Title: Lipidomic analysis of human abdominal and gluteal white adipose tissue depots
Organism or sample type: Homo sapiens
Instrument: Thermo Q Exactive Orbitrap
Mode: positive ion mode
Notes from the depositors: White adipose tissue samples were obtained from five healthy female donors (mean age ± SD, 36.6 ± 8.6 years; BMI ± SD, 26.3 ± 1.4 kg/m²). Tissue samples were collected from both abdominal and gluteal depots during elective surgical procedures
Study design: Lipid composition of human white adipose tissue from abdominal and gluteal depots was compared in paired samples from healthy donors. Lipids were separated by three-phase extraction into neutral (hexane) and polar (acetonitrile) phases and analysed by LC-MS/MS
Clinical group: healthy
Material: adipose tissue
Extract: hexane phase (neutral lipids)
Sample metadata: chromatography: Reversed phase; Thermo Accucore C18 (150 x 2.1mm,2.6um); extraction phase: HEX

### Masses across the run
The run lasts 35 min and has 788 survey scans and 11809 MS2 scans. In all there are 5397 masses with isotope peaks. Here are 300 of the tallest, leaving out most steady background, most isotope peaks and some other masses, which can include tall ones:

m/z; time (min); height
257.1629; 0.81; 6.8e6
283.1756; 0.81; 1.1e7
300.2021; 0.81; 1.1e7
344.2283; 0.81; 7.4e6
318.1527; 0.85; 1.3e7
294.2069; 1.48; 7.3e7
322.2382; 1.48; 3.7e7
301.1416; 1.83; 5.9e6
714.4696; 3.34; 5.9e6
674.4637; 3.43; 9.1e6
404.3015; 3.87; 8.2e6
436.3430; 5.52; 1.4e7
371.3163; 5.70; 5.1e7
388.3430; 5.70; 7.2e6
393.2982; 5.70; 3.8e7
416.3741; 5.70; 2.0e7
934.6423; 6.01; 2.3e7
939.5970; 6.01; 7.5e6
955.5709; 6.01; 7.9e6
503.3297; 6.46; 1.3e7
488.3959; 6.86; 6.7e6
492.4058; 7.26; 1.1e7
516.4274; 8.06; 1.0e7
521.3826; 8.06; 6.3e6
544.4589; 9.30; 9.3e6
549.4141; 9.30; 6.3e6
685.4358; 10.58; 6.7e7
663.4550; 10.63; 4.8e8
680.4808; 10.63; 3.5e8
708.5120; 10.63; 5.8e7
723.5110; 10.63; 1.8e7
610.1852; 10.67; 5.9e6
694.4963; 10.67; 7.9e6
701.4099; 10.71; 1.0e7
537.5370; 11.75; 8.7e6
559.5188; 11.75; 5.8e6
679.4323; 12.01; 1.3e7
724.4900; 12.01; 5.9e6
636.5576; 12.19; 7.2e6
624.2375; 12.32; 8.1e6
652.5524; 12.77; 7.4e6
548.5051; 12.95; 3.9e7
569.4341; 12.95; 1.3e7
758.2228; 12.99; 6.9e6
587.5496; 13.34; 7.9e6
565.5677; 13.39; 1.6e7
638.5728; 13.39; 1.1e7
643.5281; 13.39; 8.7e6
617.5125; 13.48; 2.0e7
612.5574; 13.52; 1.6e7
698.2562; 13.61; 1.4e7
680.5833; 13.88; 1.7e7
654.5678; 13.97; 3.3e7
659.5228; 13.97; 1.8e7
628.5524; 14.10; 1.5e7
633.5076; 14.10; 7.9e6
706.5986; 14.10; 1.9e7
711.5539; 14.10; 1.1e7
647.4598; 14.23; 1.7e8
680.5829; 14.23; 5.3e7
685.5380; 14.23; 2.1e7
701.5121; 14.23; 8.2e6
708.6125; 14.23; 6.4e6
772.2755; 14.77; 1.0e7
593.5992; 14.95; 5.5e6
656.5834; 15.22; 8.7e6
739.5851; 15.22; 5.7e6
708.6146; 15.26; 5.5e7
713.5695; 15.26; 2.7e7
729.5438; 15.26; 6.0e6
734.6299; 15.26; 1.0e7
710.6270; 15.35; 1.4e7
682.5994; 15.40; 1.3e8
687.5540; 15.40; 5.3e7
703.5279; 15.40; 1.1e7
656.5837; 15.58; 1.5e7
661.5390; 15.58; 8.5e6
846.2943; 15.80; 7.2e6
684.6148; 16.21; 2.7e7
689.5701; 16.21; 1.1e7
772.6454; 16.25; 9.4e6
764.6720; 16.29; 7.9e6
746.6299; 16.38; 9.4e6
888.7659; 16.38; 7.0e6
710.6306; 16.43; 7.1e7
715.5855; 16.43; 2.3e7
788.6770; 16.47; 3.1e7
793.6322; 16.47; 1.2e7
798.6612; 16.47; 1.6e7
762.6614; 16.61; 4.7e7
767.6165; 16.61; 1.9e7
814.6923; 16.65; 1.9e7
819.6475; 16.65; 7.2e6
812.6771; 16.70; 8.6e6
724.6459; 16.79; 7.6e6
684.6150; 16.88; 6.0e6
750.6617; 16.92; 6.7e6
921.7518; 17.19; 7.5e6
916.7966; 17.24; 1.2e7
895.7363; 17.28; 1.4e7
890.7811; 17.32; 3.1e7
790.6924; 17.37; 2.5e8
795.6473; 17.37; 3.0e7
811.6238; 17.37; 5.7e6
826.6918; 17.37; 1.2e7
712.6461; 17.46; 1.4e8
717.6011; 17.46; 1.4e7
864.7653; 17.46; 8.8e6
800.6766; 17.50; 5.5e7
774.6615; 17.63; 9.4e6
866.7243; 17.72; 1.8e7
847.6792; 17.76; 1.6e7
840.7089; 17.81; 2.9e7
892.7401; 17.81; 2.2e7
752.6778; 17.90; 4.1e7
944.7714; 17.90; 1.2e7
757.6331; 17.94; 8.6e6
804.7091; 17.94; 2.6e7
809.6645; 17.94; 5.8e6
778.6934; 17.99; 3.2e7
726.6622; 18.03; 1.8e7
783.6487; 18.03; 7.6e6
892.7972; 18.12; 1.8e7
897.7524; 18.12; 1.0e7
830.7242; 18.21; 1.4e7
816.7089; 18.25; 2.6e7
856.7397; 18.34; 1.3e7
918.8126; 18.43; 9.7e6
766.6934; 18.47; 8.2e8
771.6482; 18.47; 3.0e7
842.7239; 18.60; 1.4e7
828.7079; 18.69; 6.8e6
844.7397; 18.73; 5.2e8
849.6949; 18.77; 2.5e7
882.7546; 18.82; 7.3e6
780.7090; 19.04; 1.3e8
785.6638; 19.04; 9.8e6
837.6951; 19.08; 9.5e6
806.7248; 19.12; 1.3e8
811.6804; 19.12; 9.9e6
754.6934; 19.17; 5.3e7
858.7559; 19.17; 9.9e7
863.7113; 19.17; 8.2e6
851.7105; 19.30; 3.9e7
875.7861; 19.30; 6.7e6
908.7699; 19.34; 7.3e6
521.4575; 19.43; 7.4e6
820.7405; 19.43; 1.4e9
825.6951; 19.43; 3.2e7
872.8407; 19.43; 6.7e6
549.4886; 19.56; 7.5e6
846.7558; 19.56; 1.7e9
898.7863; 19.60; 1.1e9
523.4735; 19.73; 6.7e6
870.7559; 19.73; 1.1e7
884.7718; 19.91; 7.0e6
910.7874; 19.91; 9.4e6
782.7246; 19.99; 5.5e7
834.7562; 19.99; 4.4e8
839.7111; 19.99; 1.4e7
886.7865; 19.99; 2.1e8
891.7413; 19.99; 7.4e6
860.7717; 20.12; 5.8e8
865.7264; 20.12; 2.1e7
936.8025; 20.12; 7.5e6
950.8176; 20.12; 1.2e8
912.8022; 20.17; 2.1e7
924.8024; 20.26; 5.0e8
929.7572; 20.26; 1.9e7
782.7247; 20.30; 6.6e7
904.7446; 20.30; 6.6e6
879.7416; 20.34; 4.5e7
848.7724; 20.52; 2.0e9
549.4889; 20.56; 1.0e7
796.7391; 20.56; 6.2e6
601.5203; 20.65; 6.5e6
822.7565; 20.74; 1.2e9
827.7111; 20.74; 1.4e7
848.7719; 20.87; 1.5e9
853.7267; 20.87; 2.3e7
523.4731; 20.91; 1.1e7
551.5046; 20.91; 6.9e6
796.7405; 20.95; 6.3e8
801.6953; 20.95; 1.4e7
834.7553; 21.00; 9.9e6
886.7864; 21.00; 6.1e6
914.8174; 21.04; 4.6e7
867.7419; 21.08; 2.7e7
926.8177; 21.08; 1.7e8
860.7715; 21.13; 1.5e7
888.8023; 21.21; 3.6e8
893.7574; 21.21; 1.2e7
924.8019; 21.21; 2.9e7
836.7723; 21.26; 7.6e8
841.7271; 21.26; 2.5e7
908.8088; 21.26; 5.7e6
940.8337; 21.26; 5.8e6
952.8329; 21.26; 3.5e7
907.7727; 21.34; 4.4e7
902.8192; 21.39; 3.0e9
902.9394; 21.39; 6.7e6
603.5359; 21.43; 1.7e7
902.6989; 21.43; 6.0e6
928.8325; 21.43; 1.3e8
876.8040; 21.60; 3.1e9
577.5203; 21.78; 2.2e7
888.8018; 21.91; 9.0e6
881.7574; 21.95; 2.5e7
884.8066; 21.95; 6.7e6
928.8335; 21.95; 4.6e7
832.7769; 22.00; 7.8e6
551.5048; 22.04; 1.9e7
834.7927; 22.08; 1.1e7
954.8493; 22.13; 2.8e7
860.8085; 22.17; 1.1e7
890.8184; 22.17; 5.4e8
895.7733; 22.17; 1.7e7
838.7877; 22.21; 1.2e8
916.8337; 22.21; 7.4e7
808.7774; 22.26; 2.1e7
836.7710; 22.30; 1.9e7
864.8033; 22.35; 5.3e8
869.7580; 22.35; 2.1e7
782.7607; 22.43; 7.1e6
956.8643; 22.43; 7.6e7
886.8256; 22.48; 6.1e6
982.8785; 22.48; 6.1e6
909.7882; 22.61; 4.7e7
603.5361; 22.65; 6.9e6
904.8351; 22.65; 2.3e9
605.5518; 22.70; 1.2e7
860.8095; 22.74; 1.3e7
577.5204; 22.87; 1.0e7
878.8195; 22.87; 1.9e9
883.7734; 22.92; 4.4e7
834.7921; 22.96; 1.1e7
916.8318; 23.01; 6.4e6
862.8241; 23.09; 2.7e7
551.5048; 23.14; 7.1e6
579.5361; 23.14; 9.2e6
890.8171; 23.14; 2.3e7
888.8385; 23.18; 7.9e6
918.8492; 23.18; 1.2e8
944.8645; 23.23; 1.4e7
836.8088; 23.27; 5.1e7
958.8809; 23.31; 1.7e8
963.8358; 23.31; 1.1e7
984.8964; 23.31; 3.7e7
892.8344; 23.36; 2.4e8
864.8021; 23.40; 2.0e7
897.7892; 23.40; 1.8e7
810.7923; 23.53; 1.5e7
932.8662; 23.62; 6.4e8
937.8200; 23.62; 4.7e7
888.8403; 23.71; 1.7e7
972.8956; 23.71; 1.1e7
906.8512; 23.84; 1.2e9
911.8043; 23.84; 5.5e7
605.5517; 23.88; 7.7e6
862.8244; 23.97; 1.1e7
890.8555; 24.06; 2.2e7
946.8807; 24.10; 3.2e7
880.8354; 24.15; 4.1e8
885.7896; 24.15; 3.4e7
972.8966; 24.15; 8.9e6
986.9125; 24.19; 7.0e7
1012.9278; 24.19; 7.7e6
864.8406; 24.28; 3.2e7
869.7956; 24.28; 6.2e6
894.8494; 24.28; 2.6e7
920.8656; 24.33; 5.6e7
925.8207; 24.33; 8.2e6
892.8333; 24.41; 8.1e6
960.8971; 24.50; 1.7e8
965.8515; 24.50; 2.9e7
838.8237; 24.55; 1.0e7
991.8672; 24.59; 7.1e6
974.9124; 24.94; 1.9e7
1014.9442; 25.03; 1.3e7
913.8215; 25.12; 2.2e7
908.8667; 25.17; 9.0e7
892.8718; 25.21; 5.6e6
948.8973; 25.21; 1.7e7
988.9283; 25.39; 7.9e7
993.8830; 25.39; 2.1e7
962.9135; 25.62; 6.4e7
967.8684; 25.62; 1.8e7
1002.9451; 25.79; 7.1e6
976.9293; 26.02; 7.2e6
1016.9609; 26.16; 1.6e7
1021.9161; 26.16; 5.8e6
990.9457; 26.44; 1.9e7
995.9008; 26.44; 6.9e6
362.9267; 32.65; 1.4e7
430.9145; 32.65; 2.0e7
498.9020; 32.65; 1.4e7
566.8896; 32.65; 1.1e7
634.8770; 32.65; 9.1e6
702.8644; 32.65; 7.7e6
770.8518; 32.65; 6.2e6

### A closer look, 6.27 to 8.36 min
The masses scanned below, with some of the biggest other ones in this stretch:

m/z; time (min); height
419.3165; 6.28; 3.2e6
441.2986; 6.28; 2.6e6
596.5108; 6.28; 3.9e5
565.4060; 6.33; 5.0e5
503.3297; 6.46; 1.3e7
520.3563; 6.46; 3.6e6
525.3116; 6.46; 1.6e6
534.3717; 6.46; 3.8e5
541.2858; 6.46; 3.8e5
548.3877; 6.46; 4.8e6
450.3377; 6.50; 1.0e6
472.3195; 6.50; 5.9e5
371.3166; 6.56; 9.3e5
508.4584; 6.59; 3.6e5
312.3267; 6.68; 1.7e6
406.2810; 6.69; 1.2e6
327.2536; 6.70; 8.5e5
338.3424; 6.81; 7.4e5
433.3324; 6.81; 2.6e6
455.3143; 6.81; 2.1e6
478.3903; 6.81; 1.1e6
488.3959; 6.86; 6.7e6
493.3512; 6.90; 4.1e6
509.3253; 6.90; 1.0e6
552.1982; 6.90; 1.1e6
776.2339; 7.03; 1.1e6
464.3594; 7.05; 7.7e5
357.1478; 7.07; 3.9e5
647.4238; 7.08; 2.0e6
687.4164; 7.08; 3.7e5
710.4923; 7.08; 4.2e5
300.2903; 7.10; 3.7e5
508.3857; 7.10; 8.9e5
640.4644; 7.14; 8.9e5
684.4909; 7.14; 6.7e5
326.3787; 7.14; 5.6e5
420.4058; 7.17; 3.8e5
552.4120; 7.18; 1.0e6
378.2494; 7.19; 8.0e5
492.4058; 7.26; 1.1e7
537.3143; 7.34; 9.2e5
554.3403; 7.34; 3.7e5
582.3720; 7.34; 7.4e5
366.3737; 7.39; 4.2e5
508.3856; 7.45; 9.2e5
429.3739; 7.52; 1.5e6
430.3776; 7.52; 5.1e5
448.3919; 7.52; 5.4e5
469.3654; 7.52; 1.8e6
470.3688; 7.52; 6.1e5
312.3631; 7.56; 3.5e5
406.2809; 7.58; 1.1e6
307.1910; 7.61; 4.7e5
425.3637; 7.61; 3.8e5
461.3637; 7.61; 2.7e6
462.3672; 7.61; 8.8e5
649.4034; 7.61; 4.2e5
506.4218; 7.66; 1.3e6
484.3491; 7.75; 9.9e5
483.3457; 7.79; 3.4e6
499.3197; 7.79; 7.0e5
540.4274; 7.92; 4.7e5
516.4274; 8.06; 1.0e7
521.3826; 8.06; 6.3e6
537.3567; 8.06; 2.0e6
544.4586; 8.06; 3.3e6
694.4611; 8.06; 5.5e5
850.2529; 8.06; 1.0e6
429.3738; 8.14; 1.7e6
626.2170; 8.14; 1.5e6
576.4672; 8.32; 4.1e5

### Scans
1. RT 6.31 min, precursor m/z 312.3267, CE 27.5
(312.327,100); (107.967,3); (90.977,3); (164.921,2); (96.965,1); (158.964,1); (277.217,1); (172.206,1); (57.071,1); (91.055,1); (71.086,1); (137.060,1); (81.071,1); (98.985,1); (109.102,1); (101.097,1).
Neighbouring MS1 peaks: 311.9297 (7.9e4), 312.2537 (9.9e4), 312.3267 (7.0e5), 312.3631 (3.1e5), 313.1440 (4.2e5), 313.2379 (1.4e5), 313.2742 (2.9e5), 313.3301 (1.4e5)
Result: By mass alone: 109.102 C8H13+, 101.097 C6H13O+, 91.055 C7H7+, 81.071 C6H9+, 71.086 C5H11+, 57.071 C4H9+. Commonly read as 91.055 (benzyl or tropylium), though other structures fit.

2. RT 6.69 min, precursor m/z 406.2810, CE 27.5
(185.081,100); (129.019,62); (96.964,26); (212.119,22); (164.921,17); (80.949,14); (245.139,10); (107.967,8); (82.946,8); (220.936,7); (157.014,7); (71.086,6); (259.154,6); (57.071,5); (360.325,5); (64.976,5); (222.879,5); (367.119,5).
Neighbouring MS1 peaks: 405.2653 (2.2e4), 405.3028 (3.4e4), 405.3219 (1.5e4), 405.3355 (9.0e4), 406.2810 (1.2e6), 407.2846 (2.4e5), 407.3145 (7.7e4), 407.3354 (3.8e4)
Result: Likely formula C20H36O7 ([M+NH4]+, ion C20H40NO7+). Likely class: Carboxylic acids and derivatives.
Annotated peaks: 245.139 = C12H21O5+ (C8H19NO2 lost); 185.081 = C9H13O4+; 157.014 = C6H5O5+; 129.019 = C5H5O4+; 71.086 = C5H11+; 57.071 = C4H9+
Possible structures for C20H36O7 [M+NH4]+ (probability): CCCCCCOC(=O)C(O)(CC(=O)OCCCC)CC(=O)OCCCC, p=0.20; CCCCCCOC(=O)CC(O)(CC(=O)OCCCC)C(=O)OCCCC (in silico), p=0.12; something else, p=0.68

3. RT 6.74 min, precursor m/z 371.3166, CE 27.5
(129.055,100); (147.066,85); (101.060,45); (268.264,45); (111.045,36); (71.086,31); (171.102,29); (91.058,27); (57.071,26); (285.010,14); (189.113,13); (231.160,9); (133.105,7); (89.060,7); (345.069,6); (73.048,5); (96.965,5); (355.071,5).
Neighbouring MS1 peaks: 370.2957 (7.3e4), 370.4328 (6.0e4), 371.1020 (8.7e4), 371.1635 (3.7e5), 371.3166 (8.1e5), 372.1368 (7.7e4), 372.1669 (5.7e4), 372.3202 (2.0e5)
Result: Formula C22H42O4, ion [M+H]+. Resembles Di(2-ethylhexyl) adipate (CCCCC(CC)COC(=O)CCCCC(=O)OCC(CC)CCCC) but not peak for peak; possibly an isomer. Class: Lipids and lipid-like molecules / Fatty Acyls.
Annotated peaks: 147.066 = C6H11O4+; 129.055 = C6H9O3+; 111.045 = C6H7O2+; 101.060 = C5H9O2+; 71.086 = C5H11+; 57.071 = C4H9+

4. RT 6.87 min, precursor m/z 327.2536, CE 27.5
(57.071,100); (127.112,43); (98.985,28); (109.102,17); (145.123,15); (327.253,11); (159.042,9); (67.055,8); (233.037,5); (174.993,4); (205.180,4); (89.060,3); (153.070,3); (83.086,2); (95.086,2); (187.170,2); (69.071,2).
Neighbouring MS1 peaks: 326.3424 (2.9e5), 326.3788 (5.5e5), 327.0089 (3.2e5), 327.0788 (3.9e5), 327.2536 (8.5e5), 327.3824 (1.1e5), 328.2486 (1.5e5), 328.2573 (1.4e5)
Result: Composition C19H35O4+; not identified further. May be an in-source fragment.
Annotated peaks: 327.253 = precursor; 205.180 = C11H25O3+ (C8H10O lost); 145.123 = C8H17O2+ (C11H18O2 lost); 127.112 = C8H15O+; 109.102 = C8H13+; 67.055 = C5H7+; 57.071 = C4H9+

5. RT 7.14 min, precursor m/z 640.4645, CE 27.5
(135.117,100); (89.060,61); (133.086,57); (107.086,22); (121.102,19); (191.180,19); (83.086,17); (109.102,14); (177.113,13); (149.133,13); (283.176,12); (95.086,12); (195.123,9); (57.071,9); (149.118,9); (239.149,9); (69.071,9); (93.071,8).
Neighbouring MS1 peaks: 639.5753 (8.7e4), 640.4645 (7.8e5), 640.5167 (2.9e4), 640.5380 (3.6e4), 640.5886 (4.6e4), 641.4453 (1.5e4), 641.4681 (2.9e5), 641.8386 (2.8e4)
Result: Ion formula probably C32H66NO11+. The call may need more than this one scan.
Annotated peaks: 283.176 = C12H27O7+; 195.123 = C8H19O5+; 191.180 = C14H23+; 177.113 = C8H17O4+; 133.086 = C6H13O3+; 109.102 = C8H13+; 107.086 = C8H11+; 95.086 = C7H11+; 93.071 = C7H9+; 89.060 = C4H9O2+; 83.086 = C6H11+; 69.071 = C5H9+; 57.071 = C4H9+

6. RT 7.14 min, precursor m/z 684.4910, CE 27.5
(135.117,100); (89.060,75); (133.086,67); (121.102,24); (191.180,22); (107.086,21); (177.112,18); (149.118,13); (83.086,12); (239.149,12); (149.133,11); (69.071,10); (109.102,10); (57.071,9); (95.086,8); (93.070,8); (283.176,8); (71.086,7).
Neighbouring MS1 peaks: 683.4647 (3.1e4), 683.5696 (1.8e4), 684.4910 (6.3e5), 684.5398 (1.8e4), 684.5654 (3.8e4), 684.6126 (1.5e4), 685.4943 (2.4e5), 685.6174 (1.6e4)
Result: Likely formula C34H66O12 ([M+NH4]+, ion C34H70NO12+).
Annotated peaks: 283.176 = C12H27O7+; 239.149 = C10H23O6+; 191.180 = C14H23+; 177.112 = C8H17O4+; 133.086 = C6H13O3+; 109.102 = C8H13+; 107.086 = C8H11+; 95.086 = C7H11+; 93.070 = C7H9+; 89.060 = C4H9O2+; 83.086 = C6H11+; 71.086 = C5H11+; 69.071 = C5H9+; 57.071 = C4H9+
Possible structures for C34H66O12 [M+NH4]+ (probability): CC(C)CC(C)(C#CC(C)(CC(C)C)OCCOCCOCCOCCOCCO)OCCOCCOCCOCCOCCO, p=0.35; something else, p=0.65

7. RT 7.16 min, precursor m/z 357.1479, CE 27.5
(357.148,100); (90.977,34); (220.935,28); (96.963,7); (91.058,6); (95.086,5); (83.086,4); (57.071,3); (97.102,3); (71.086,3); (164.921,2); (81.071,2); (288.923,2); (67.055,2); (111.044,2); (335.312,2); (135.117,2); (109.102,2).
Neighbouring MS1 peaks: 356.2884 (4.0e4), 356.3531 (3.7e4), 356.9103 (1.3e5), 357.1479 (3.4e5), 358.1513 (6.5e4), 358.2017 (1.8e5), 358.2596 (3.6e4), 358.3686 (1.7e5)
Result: By mass alone: 111.044 C6H7O2+, 97.102 C7H13+, 95.086 C7H11+, 83.086 C6H11+, 81.071 C6H9+, 71.086 C5H11+, 67.055 C5H7+, 57.071 C4H9+.

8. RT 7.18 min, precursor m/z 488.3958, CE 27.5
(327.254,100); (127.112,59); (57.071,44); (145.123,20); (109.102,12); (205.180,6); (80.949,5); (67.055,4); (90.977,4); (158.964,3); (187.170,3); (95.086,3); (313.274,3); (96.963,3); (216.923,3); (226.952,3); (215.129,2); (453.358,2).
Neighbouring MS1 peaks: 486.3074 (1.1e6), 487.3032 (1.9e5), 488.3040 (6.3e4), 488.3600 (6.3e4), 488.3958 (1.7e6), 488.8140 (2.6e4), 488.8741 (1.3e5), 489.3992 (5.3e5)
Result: Ion formula probably C27H54NO6+.
Annotated peaks: 327.254 = C19H35O4+ (C8H19NO2 lost); 205.180 = C11H25O3+; 145.123 = C8H17O2+; 127.112 = C8H15O+; 109.102 = C8H13+; 67.055 = C5H7+; 57.071 = C4H9+

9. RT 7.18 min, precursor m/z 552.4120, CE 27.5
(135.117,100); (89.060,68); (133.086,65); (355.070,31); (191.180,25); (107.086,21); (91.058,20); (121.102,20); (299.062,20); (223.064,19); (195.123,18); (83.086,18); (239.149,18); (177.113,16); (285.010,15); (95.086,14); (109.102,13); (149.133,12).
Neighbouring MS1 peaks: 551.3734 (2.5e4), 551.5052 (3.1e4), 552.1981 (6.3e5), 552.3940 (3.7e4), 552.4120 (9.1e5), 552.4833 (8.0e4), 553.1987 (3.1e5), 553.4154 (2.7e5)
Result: Ion formula probably C28H58NO9+. The call may need more than this one scan.
Annotated peaks: 239.149 = C10H23O6+; 195.123 = C8H19O5+; 191.180 = C14H23+; 177.113 = C8H17O4+; 133.086 = C6H13O3+; 109.102 = C8H13+; 107.086 = C8H11+; 95.086 = C7H11+; 89.060 = C4H9O2+; 83.086 = C6H11+
Possible structures for C28H54O9 [M+NH4]+ (probability): CCCCCCCCCCCCCOCCOCCOCCOCCOCCOC(=O)CCC(=O)OC (in silico), p=0.10; something else, p=0.90

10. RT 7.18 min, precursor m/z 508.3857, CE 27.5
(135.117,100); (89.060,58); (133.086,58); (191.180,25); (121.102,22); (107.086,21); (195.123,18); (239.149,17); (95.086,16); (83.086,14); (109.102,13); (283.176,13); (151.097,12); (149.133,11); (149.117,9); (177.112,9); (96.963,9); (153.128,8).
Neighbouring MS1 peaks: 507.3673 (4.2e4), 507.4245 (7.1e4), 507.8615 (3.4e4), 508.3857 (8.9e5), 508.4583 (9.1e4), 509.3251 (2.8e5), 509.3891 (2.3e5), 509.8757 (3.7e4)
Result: Likely formula C26H50O8 ([M+NH4]+, ion C26H54NO8+).
Annotated peaks: 283.176 = C12H27O7+; 239.149 = C10H23O6+; 195.123 = C8H19O5+; 191.180 = C14H23+; 177.112 = C8H17O4+; 153.128 = C10H17O+; 151.097 = C6H15O4+; 133.086 = C6H13O3+; 109.102 = C8H13+; 107.086 = C8H11+; 95.086 = C7H11+; 89.060 = C4H9O2+; 83.086 = C6H11+

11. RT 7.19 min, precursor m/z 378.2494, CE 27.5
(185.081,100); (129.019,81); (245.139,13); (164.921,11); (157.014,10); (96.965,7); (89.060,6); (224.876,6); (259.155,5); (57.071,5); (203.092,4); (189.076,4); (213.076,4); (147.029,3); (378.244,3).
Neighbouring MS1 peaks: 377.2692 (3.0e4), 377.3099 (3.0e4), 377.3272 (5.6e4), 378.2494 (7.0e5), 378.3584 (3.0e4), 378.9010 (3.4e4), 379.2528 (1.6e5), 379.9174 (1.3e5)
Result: Likely Tributyl citrate, CCCCOC(=O)CC(O)(CC(=O)OCCCC)C(=O)OCCCC (C18H32O7, [M+NH4]+).
Annotated peaks: 259.155 = C13H23O5+ (C5H13NO2 lost); 245.139 = C12H21O5+ from *C(O)(CC(=O)OCCCC)C(=O)OCCCC; 203.092 = C9H15O5+ (C9H21NO2 lost); 185.081 = C9H13O4+; 157.014 = C6H5O5+; 129.019 = C5H5O4+; 89.060 = C4H9O2+; 57.071 = C4H9+ from *CCCC
Possible structures for C18H32O7 [M+NH4]+ (probability): Tributyl citrate, CCCCOC(=O)CC(O)(CC(=O)OCCCC)C(=O)OCCCC, p=0.73; tris(2-methylpropyl) 2-hydroxypropane-1,2,3-tricarboxylate, CC(C)COC(=O)CC(O)(CC(=O)OCC(C)C)C(=O)OCC(C)C, p=0.05; dibutyl 2-(1-butylperoxyethenyl)-2-hydroxybutanedioate, C=C(OOCCCC)C(O)(CC(=O)OCCCC)C(=O)OCCCC, p=0.03; something else, p=0.19

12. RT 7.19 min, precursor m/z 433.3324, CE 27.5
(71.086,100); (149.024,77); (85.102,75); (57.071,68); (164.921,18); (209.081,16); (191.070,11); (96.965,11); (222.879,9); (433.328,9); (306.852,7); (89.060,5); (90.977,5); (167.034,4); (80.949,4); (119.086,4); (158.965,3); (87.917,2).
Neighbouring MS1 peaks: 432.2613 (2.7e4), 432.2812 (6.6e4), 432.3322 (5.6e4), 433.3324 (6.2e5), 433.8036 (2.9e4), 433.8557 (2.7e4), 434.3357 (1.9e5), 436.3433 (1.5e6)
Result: Likely formula C27H44O4 ([M+H]+, ion C27H45O4+). Likely class: Benzene and substituted derivatives.
Annotated peaks: 433.328 = precursor; 209.081 = C11H13O4+; 191.070 = C11H11O3+; 167.034 = C8H7O4+; 149.024 = C8H5O3+; 85.102 = C6H13+; 71.086 = C5H11+; 57.071 = C4H9+
Possible structures for C27H44O4 [M+H]+ (probability): CC(C)CCCCCCCOC(=O)c1ccccc1C(=O)OCCCCCCC(C)C, p=0.14; 2-O-decyl 1-O-nonyl benzene-1,2-dicarboxylate, CCCCCCCCCCOC(=O)c1ccccc1C(=O)OCCCCCCCCC, p=0.09; something else, p=0.77

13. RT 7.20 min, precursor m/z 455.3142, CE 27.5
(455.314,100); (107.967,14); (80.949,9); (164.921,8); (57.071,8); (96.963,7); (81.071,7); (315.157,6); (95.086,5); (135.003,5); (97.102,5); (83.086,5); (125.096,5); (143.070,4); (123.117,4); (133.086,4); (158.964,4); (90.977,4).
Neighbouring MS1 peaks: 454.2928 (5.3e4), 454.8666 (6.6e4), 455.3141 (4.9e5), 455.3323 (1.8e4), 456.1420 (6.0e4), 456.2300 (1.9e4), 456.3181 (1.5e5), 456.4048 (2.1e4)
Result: Appears at about the same time as scan 12, and the two masses fit one molecule, C27H44O4, as [M+H]+ there and [M+Na]+ here. That would make the ion C27H44NaO4+.

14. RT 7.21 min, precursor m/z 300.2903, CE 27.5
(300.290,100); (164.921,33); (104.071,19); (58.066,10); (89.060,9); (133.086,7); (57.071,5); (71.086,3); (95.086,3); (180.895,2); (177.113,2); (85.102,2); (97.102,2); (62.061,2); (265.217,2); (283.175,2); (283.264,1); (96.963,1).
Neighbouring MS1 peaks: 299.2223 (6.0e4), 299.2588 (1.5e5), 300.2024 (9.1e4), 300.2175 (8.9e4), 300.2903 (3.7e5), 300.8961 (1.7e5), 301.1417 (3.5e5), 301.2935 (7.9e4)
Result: Composition C18H38NO2+; not identified further.
Annotated peaks: 300.290 = precursor; 283.264 = C18H35O2+ (NH3 lost); 104.071 = C4H10NO2+ (C14H28 lost); 97.102 = C7H13+; 95.086 = C7H11+; 85.102 = C6H13+; 71.086 = C5H11+; 62.061 = C2H8NO+; 58.066 = C3H8N+; 57.071 = C4H9+

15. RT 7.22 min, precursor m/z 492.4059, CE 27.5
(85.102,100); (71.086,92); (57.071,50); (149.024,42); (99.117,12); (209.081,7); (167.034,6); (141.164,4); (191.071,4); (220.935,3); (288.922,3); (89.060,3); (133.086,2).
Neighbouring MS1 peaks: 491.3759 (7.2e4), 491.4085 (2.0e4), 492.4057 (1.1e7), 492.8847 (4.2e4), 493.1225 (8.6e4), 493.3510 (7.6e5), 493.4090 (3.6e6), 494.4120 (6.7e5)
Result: Likely formula C30H50O4 ([M+NH4]+, ion C30H54NO4+). Likely class: Benzene and substituted derivatives.
Annotated peaks: 209.081 = C11H13O4+; 191.071 = C11H11O3+; 167.034 = C8H7O4+; 149.024 = C8H5O3+; 141.164 = C10H21+; 99.117 = C7H15+; 85.102 = C6H13+; 71.086 = C5H11+; 57.071 = C4H9+
Possible structures for C30H50O4 [M+NH4]+ (probability): Diundecyl phthalate, CCCCCCCCCCCOC(=O)c1ccccc1C(=O)OCCCCCCCCCCC, p=0.15; bis(9-methyldecyl) benzene-1,2-dicarboxylate, CC(C)CCCCCCCCOC(=O)c1ccccc1C(=O)OCCCCCCCCC(C)C, p=0.11; 1-O-decyl 2-O-dodecyl benzene-1,2-dicarboxylate, CCCCCCCCCCCCOC(=O)c1ccccc1C(=O)OCCCCCCCCCC, p=0.04; something else, p=0.70

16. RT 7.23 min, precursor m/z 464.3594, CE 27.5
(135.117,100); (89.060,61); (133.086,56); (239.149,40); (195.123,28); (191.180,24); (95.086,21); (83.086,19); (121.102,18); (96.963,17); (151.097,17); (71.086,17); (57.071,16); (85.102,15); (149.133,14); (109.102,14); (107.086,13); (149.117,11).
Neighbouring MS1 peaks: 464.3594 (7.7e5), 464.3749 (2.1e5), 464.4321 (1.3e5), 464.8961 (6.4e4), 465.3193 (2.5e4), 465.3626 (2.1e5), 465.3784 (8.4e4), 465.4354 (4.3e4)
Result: Ion formula probably C24H50NO7+. The call may need more than this one scan.
Annotated peaks: 239.149 = C10H23O6+; 195.123 = C8H19O5+; 191.180 = C14H23+; 151.097 = C6H15O4+; 109.102 = C8H13+; 107.086 = C8H11+; 95.086 = C7H11+; 85.102 = C6H13+; 83.086 = C6H11+; 71.086 = C5H11+; 57.071 = C4H9+
Possible structures for C24H46O7 [M+NH4]+ (probability): Tetraethylene glycol di(2-ethylhexanoate), CCCCC(CC)C(=O)OCCOCCOCCOCCOC(=O)C(CC)CCCC, p=0.48; 2-[2-[2-(2-octanoyloxyethoxy)ethoxy]ethoxy]ethyl octanoate, CCCCCCCC(=O)OCCOCCOCCOCCOC(=O)CCCCCCC, p=0.03; something else, p=0.49

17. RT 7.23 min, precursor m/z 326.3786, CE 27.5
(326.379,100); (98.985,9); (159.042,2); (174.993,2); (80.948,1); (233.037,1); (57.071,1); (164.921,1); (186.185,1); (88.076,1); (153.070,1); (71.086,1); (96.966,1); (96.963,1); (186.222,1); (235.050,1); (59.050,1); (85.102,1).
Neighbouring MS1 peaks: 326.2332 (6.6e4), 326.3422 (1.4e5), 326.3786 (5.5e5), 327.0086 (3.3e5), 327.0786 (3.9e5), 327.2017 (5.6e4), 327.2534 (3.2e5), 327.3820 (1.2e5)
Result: Ion formula probably C22H48N+.

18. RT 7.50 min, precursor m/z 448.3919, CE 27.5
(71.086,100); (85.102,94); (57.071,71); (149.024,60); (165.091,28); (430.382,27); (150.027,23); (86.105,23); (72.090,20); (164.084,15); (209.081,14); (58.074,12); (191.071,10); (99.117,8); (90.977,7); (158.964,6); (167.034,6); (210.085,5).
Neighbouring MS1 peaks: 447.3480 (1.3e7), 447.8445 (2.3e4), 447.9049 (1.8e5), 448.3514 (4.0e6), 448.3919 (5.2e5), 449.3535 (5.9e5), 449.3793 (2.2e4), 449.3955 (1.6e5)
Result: By mass alone: 99.117 C7H15+, 85.102 C6H13+, 71.086 C5H11+. The spectrum may be mixed.

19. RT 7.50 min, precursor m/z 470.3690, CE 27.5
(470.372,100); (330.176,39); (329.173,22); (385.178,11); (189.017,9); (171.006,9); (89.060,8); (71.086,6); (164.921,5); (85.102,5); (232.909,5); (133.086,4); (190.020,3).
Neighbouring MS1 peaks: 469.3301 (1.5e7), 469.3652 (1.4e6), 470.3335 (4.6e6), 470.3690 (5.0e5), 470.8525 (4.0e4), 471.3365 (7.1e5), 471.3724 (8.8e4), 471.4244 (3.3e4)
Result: By mass alone: 133.086 C6H13O3+, 89.060 C4H9O2+, 85.102 C6H13+, 71.086 C5H11+. Commonly read as 89.060 (polyethylene glycol unit), though other structures fit. The spectrum may be mixed.

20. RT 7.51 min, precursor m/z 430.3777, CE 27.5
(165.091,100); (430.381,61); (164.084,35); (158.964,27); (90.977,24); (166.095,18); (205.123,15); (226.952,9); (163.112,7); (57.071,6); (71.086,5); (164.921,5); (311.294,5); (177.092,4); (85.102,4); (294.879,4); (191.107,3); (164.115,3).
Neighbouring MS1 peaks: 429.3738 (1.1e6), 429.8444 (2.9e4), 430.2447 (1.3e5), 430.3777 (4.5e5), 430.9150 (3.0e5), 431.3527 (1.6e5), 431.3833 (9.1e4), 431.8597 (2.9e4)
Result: Ion formula probably C29H49O2+. What was isolated is the M+1 isotope of that ion.

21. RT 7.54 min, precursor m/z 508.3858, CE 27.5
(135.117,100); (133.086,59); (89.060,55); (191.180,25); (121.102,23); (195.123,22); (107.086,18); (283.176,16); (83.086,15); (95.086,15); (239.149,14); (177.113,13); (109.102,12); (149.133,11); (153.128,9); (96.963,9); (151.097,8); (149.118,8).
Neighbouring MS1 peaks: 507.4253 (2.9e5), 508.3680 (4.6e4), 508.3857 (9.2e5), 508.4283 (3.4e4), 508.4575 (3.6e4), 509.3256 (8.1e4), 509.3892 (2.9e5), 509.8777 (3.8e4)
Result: Likely formula C26H50O8 ([M+NH4]+, ion C26H54NO8+).
Annotated peaks: 283.176 = C12H27O7+; 239.149 = C10H23O6+; 195.123 = C8H19O5+; 191.180 = C14H23+; 177.113 = C8H17O4+; 153.128 = C10H17O+; 151.097 = C6H15O4+; 133.086 = C6H13O3+; 109.102 = C8H13+; 107.086 = C8H11+; 95.086 = C7H11+; 89.060 = C4H9O2+; 83.086 = C6H11+

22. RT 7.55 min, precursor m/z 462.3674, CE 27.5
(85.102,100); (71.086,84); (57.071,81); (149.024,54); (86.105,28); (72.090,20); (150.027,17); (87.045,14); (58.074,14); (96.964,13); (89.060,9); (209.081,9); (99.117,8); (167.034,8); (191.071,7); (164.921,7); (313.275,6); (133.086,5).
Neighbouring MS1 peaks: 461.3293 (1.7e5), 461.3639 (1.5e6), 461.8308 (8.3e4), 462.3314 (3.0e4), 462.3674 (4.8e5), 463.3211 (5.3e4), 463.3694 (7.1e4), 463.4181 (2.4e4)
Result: Likely formula C29H48O4 ([M+H]+, ion C29H49O4+). Likely class: Benzene and substituted derivatives. What was isolated is the M+1 isotope of that ion.

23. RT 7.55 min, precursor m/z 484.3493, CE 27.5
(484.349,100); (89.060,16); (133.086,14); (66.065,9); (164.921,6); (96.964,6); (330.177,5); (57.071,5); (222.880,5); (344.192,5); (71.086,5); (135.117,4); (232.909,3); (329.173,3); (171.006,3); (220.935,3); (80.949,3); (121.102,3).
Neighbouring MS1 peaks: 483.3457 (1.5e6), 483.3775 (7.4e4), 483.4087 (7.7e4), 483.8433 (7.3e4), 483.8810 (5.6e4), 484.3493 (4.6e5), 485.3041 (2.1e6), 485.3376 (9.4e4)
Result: Tentatively 2-O-(8-methylnonyl) 1-O-undecyl benzene-1,2-dicarboxylate, CCCCCCCCCCCOC(=O)c1ccccc1C(=O)OCCCCCCCC(C)C or a related isomer (C29H48O4, [M+Na]+). Likely class: Benzene and substituted derivatives. What was isolated is the M+1 isotope of that ion.

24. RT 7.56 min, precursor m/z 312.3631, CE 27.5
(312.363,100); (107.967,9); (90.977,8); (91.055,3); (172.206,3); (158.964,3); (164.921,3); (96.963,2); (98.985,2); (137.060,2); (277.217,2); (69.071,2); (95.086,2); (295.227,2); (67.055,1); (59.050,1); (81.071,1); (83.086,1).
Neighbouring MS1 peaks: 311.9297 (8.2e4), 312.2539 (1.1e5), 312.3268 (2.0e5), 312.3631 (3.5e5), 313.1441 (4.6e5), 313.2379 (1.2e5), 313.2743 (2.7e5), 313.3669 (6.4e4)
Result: Ion formula probably C21H46N+. The call may need more than this one scan. The spectrum may be mixed.

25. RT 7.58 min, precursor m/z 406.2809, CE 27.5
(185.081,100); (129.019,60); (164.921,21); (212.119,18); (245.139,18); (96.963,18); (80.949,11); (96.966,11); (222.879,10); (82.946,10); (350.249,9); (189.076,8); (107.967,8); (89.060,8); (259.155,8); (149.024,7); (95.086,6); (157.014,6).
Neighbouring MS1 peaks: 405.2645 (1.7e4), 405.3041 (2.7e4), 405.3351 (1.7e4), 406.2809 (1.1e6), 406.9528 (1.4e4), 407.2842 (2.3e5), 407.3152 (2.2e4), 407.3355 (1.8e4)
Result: Tentatively CCCCCCOC(=O)C(O)(CC(=O)OCCCC)CC(=O)OCCCC or a related isomer (C20H36O7, [M+NH4]+). Likely class: Carboxylic acids and derivatives.
Annotated peaks: 259.155 = C13H23O5+ (C7H17NO2 lost); 245.139 = C12H21O5+ (C8H19NO2 lost); 189.076 = C8H13O5+; 185.081 = C9H13O4+; 157.014 = C6H5O5+; 149.024 = C8H5O3+; 129.019 = C5H5O4+; 95.086 = C7H11+; 89.060 = C4H9O2+
Possible structures for C20H36O7 [M+NH4]+ (probability): CCCCCCOC(=O)C(O)(CC(=O)OCCCC)CC(=O)OCCCC, p=0.41; CCCCCCOC(=O)CC(O)(CC(=O)OCCCC)C(=O)OCCCC (in silico), p=0.07; something else, p=0.52

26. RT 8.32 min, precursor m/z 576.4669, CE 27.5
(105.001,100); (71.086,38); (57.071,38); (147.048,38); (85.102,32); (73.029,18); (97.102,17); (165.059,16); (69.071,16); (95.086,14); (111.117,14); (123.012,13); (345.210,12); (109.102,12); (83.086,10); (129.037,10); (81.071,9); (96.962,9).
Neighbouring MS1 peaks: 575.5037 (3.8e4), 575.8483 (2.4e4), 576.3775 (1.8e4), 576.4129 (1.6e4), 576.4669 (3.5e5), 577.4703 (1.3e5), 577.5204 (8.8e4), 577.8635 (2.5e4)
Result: Ion formula probably C32H66NO5S+.
Annotated peaks: 165.059 = C6H13O3S+; 147.048 = C6H11O2S+; 129.037 = C6H9OS+; 123.012 = C3H7O3S+; 111.117 = C8H15+; 109.102 = C8H13+; 105.001 = C3H5O2S+; 97.102 = C7H13+; 95.086 = C7H11+; 85.102 = C6H13+; 83.086 = C6H11+; 81.071 = C6H9+; 73.029 = C3H5O2+; 71.086 = C5H11+; 69.071 = C5H9+; 57.071 = C4H9+

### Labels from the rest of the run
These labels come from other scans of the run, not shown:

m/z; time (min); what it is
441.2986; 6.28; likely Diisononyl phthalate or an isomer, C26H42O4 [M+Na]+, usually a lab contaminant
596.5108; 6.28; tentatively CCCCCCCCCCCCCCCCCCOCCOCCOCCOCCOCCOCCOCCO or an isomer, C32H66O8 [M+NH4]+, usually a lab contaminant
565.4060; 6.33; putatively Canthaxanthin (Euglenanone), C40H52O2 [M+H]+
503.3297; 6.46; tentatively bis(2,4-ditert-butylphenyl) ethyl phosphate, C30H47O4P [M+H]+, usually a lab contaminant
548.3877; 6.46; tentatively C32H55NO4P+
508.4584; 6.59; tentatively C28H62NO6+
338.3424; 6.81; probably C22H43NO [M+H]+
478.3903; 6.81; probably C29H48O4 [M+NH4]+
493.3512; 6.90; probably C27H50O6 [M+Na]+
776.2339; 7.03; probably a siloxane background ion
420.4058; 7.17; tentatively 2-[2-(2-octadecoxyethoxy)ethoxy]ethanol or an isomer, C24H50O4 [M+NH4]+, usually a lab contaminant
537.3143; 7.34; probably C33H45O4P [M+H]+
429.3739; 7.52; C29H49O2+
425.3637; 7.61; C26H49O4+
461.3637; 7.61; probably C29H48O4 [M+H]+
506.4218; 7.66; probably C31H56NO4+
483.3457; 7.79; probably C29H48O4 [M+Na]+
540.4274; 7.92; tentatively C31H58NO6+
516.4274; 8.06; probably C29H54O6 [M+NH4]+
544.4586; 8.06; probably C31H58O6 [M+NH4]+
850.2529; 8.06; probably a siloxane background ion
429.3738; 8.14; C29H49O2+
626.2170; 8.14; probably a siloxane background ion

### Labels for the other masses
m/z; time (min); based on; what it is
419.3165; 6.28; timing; probably [M+H]+ of the molecule that gives 441.2986 (likely Diisononyl phthalate or an isomer), usually a lab contaminant
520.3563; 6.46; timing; probably [M+NH4]+ of the molecule that gives 503.3297 (tentatively bis(2,4-ditert-butylphenyl) ethyl phosphate), usually a lab contaminant
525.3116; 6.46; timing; probably [M+Na]+ of the molecule that gives 503.3297 (tentatively bis(2,4-ditert-butylphenyl) ethyl phosphate), usually a lab contaminant
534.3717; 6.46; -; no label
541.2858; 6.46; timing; probably [M+K]+ of the molecule that gives 503.3297 (tentatively bis(2,4-ditert-butylphenyl) ethyl phosphate), usually a lab contaminant
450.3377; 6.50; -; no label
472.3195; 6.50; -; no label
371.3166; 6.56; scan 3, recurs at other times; tentatively Di(2-ethylhexyl) adipate or an isomer, C22H42O4 [M+H]+, usually a lab contaminant (perhaps background, or a peak's tail)
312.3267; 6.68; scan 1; no label
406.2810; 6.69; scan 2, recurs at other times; probably C20H36O7 [M+NH4]+ (perhaps background, or a peak's tail)
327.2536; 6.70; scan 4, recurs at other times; probably C19H35O4+ (perhaps background, or a peak's tail)
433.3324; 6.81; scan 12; probably C27H44O4 [M+H]+
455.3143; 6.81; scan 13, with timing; probably [M+Na]+ of the molecule that gives 433.3324 (C27H44O4)
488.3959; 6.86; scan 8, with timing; probably [M+NH4]+ of the molecule that gives 493.3512 (C27H50O6)
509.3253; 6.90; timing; probably [M+K]+ of the molecule that gives 493.3512 (C27H50O6)
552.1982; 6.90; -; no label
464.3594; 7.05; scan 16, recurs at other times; tentatively C24H50NO7+ (perhaps background, or a peak's tail)
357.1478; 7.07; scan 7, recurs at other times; no label (perhaps background, or a peak's tail)
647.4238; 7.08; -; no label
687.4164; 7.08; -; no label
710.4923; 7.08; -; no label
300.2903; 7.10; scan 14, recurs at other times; C18H38NO2+ (perhaps background, or a peak's tail)
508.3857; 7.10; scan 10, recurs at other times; probably C26H50O8 [M+NH4]+ (perhaps background, or a peak's tail)
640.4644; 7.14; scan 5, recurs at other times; tentatively C32H66NO11+ (perhaps background, or a peak's tail)
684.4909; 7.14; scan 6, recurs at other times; probably C34H66O12 [M+NH4]+ (perhaps background, or a peak's tail)
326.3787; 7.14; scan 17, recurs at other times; tentatively C22H48N+ (perhaps background, or a peak's tail)
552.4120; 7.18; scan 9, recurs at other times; tentatively C28H58NO9+ (perhaps background, or a peak's tail)
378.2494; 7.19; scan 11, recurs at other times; likely Tributyl citrate, C18H32O7 [M+NH4]+, usually a lab contaminant (perhaps background, or a peak's tail)
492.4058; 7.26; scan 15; probably C30H50O4 [M+NH4]+
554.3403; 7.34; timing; probably [M+NH4]+ of the molecule that gives 537.3143 (C33H45O4P)
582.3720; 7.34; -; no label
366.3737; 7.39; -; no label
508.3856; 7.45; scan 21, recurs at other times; probably C26H50O8 [M+NH4]+ (perhaps background, or a peak's tail)
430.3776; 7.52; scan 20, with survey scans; probably an isotope peak of 429.3739
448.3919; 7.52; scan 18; no label
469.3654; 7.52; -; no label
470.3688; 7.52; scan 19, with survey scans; probably an isotope peak of 469.3654
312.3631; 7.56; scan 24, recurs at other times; tentatively C21H46N+ (the spectrum may be mixed) (perhaps background, or a peak's tail)
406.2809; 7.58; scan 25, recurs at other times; tentatively CCCCCCOC(=O)C(O)(CC(=O)OCCCC)CC(=O)OCCCC or an isomer, C20H36O7 [M+NH4]+, usually a lab contaminant (perhaps background, or a peak's tail)
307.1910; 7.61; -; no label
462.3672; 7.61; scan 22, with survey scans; probably an isotope peak of 461.3637
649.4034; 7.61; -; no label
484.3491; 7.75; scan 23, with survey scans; probably an isotope peak of 483.3457
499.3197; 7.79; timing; probably [M+K]+ of the molecule that gives 483.3457 (C29H48O4)
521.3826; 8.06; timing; probably [M+Na]+ of the molecule that gives 516.4274 (C29H54O6)
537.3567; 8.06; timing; probably [M+K]+ of the molecule that gives 516.4274 (C29H54O6)
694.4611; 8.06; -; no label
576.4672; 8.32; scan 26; tentatively C32H66NO5S+

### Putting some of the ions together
- At 6.28 min, 2 masses probably come from one molecule, likely Diisononyl phthalate or an isomer (C26H42O4), usually a lab contaminant: 441.2986 [M+Na]+ and 419.3165 [M+H]+.
- At 6.46 min, 4 masses probably come from one molecule, tentatively bis(2,4-ditert-butylphenyl) ethyl phosphate (C30H47O4P), usually a lab contaminant: 503.3297 [M+H]+, 525.3116 [M+Na]+, 520.3563 [M+NH4]+ and 541.2858 [M+K]+.
- At 6.81 min, 2 masses probably come from one molecule, C27H44O4: 433.3324 [M+H]+ and 455.3143 [M+Na]+.
- At 6.90 min, 3 masses probably come from one molecule, C27H50O6: 493.3512 [M+Na]+, 488.3959 [M+NH4]+ and 509.3253 [M+K]+.
- At 7.34 min, 2 masses probably come from one molecule, C33H45O4P: 537.3143 [M+H]+ and 554.3403 [M+NH4]+.
- At 7.79 min, 2 masses probably come from one molecule, C29H48O4: 483.3457 [M+Na]+ and 499.3197 [M+K]+.
- At 8.06 min, 3 masses probably come from one molecule, C29H54O6: 516.4274 [M+NH4]+, 521.3826 [M+Na]+ and 537.3567 [M+K]+.